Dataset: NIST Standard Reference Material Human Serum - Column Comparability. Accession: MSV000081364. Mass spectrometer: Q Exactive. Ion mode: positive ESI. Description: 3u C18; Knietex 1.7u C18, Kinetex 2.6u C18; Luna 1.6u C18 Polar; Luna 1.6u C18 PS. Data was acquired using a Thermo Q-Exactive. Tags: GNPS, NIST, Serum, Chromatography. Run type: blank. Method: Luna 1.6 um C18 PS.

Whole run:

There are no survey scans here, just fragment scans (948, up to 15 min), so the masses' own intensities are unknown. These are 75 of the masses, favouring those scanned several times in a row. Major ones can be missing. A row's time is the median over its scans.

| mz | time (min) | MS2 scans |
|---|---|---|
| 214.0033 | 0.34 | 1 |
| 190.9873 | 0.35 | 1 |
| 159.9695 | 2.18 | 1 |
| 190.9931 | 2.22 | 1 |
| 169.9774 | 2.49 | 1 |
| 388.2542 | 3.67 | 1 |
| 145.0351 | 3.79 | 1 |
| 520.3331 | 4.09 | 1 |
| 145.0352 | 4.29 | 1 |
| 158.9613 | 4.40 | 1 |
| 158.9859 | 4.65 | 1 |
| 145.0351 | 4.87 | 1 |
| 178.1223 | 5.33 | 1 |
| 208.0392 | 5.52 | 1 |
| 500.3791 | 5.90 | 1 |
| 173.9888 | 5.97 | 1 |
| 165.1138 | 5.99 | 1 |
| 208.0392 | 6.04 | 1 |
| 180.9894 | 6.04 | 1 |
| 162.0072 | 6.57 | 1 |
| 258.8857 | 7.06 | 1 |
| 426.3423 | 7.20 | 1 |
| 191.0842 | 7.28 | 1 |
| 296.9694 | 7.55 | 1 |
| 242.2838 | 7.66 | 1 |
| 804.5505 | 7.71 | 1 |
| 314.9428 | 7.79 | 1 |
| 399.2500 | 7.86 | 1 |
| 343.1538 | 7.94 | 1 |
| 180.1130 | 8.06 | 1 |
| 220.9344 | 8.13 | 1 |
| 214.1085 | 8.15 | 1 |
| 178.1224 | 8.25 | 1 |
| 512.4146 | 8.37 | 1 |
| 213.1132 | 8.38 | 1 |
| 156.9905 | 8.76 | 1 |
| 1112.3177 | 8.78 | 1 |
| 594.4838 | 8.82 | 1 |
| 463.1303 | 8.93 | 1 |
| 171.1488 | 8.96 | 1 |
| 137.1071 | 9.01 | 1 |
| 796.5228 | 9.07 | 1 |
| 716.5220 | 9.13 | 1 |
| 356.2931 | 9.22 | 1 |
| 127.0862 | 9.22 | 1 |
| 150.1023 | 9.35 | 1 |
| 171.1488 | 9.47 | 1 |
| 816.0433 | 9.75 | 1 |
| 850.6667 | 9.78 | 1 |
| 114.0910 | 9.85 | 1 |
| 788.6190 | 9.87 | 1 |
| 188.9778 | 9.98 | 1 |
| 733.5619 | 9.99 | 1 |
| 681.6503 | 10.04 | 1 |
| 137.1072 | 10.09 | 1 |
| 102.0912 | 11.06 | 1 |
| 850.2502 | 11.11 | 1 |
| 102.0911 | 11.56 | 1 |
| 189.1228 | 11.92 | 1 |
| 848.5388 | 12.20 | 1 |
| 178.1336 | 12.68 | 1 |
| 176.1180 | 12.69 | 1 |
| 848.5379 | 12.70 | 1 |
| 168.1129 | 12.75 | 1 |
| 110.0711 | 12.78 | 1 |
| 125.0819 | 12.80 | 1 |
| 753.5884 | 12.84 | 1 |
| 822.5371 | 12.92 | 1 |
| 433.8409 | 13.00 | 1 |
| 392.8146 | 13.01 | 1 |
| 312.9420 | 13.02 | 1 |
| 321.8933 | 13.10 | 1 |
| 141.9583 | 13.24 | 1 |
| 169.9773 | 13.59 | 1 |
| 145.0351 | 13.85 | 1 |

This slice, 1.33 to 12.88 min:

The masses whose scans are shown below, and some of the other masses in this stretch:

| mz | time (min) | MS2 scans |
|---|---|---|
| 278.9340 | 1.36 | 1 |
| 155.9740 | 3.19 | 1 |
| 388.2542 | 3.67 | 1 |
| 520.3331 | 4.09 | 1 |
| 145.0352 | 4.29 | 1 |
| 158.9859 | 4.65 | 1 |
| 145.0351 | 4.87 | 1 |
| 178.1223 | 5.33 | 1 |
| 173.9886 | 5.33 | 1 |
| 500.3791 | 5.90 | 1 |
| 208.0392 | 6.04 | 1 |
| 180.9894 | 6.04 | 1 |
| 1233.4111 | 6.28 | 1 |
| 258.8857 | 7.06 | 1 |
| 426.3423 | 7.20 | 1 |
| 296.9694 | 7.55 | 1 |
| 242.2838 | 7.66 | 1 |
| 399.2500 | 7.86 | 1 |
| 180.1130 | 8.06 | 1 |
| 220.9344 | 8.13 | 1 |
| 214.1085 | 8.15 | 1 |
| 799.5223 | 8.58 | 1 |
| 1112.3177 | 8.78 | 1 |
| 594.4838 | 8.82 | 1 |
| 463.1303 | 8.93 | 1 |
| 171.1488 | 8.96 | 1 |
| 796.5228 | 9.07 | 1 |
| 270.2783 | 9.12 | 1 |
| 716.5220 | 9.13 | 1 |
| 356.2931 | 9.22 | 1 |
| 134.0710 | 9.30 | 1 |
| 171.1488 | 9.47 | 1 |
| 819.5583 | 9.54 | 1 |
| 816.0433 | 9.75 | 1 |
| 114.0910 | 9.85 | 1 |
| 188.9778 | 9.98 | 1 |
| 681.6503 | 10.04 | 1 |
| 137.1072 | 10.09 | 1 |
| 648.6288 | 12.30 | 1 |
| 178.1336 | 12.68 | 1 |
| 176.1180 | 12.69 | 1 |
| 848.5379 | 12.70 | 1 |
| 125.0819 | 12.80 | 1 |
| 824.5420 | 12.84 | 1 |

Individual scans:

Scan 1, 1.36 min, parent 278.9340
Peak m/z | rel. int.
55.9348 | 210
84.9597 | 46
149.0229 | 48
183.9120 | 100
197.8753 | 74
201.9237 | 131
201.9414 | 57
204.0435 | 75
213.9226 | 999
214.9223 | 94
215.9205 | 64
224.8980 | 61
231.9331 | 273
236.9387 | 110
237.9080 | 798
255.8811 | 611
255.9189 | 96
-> Reads as inorganic or metal-containing ion. (p = 0.80)

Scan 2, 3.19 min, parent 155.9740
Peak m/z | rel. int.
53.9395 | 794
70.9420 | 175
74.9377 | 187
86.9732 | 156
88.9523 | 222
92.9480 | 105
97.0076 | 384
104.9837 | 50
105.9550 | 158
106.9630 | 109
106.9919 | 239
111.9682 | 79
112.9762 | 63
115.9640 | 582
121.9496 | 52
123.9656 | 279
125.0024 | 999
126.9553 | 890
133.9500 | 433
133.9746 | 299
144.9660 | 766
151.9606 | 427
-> Reads as inorganic or metal-containing ion. (p = 0.80)

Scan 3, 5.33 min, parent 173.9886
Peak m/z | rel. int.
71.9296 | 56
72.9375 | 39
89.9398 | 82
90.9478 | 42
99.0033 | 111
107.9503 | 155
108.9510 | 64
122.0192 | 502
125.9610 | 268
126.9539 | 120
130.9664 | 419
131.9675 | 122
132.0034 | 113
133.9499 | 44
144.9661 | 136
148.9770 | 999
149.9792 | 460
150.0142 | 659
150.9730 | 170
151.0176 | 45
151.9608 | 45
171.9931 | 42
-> Reads as inorganic or metal-containing ion. (p = 0.80)

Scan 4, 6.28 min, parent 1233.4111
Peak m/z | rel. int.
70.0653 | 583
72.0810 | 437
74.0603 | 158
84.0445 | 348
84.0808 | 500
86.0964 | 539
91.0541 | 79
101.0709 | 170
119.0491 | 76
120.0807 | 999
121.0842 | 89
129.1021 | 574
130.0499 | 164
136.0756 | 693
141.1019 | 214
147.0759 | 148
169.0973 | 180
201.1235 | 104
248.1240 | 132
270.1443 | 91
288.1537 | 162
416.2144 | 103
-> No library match. Formula: undetermined.

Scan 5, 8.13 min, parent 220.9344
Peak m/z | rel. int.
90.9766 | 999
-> Reads as inorganic or metal-containing ion. (p = 0.65)

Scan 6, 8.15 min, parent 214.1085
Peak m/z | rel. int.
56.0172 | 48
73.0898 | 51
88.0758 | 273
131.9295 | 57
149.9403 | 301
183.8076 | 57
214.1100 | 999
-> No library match. Formula: undetermined. Losses from the precursor: C2H8NO4P to 73.0898.

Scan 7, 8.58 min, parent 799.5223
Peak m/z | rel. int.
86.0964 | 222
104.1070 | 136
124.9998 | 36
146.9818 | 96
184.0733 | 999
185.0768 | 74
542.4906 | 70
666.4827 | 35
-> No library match. Formula: undetermined.

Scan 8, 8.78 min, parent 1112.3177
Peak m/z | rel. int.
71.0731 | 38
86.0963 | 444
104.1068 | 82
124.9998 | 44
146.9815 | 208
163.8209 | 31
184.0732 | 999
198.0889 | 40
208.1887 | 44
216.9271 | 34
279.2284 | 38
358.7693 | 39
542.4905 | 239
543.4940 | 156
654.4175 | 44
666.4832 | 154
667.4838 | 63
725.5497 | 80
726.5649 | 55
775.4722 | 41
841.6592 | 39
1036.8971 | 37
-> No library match. Formula: undetermined.

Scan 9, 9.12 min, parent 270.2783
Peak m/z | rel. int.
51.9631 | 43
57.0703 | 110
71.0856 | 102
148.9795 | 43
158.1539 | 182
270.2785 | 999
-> Likely formula C17H35NO ([M+H]+, ion C17H36NO+). (p = 0.74).
Fragment ions: 270.2785 C17H36NO+ precursor; 158.1539 C9H20NO+; 71.0856 C5H11+; 57.0703 C4H9+
Ranked candidates for C17H35NO [M+H]+: 7-methyl-N-octyloctanamide, CCCCCCCCNC(=O)CCCCCC(C)C, p=24%; N-octylnonanamide, CCCCCCCCNC(=O)CCCCCCCC, p=7%; Capsi-amide, CC(=O)NCCCCCCCCCCCCC(C)C, p=7%; not listed, p=62%

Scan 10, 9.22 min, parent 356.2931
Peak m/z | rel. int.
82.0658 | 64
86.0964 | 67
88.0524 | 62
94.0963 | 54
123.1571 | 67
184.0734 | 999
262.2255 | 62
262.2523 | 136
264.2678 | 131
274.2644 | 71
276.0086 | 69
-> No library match. Formula: undetermined.

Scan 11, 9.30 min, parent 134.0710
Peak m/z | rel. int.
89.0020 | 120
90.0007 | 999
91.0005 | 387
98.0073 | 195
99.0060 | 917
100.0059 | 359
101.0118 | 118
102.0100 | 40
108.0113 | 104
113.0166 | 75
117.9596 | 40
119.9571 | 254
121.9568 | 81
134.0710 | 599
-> Ion formula probably C7H8N3+. This scan alone may not settle the call. Much of the strong signal is not assigned to this ion.

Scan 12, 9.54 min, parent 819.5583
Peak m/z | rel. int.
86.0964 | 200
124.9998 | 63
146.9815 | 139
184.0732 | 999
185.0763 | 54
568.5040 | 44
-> Ion formula probably C44H81N2NaO8P+. Another ion of the same compound would help confirm this. (p = 0.54).
Fragment ions: 568.5040 C36H67NNaO2+; 146.9815 C2H5NaO4P+; 86.0964 C5H12N+

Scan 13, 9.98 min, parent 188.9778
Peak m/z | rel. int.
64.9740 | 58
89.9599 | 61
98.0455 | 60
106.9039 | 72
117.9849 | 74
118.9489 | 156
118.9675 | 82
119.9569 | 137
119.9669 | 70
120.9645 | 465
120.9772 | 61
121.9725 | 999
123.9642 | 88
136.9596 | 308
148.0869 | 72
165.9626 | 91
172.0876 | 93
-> Reads as inorganic or metal-containing ion. (p = 0.80)

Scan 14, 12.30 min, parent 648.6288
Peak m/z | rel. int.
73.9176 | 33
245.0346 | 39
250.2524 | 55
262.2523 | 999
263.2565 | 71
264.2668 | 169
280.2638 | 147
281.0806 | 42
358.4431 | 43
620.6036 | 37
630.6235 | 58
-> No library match. Tentative formulas, best first: C42H82NO3+, score 0.81. The first would be C42H81NO3 as [M+H]+. If C42H82NO3+: fragments: 280.2638 C18H34NO+, 264.2668 C18H34N+, 262.2523 C18H32N+, 250.2524 C17H32N+.

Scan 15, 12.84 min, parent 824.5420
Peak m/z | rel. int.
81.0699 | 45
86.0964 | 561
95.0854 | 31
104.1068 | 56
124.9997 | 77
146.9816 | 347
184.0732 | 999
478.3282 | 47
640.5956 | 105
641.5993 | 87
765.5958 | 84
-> Ion formula probably C45H79NO10P+.
Fragment ions: 478.3282 C24H49NO6P+; 184.0732 C5H15NO4P+; 124.9997 C2H6O4P+; 104.1068 C5H14NO+; 86.0964 C5H12N+; 81.0699 C6H9+

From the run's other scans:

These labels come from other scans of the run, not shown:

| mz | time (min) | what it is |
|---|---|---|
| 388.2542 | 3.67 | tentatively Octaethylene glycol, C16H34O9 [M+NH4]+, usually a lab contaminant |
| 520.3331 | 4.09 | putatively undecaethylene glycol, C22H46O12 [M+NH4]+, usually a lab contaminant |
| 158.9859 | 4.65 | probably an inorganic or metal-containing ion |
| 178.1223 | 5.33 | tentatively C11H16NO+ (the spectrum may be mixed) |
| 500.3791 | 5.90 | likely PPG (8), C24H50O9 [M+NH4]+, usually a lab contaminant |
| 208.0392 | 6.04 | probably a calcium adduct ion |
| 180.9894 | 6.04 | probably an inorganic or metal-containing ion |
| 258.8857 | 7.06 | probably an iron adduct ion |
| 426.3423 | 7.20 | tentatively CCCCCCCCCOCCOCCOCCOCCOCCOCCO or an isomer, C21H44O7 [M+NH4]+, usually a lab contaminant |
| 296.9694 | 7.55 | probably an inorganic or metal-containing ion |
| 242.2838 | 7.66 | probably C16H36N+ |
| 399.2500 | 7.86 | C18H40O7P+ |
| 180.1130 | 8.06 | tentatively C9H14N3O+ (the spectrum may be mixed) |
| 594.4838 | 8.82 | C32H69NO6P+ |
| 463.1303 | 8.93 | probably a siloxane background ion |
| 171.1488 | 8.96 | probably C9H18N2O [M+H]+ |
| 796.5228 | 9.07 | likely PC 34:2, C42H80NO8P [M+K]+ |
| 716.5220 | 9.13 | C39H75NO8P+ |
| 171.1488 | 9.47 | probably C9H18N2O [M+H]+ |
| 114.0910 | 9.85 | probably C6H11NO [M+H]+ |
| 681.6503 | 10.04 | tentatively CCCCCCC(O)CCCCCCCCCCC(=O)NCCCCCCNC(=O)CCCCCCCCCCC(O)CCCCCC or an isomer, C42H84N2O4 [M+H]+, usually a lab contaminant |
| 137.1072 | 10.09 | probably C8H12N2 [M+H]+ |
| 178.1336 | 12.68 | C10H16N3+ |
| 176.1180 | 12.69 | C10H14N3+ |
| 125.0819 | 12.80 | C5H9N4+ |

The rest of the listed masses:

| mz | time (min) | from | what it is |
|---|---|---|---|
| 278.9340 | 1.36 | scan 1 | probably an inorganic or metal-containing ion |
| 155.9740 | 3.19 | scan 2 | probably an inorganic or metal-containing ion |
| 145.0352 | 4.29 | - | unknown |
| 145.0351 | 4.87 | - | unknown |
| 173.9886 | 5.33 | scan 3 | probably an inorganic or metal-containing ion |
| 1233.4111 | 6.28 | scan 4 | unknown |
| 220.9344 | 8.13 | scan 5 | probably an inorganic or metal-containing ion |
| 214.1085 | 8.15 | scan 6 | unknown |
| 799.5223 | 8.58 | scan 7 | unknown |
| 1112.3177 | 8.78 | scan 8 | unknown |
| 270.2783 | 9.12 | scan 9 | probably C17H35NO [M+H]+ |
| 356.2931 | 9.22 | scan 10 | unknown |
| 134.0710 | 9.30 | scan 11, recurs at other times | tentatively C7H8N3+ (the spectrum may be mixed) (perhaps background, or a peak's tail) |
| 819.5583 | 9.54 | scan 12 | tentatively C44H81N2NaO8P+ |
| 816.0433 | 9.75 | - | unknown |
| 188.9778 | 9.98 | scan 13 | probably an inorganic or metal-containing ion |
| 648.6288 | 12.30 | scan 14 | unknown |
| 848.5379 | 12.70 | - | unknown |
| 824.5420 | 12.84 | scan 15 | tentatively C45H79NO10P+ |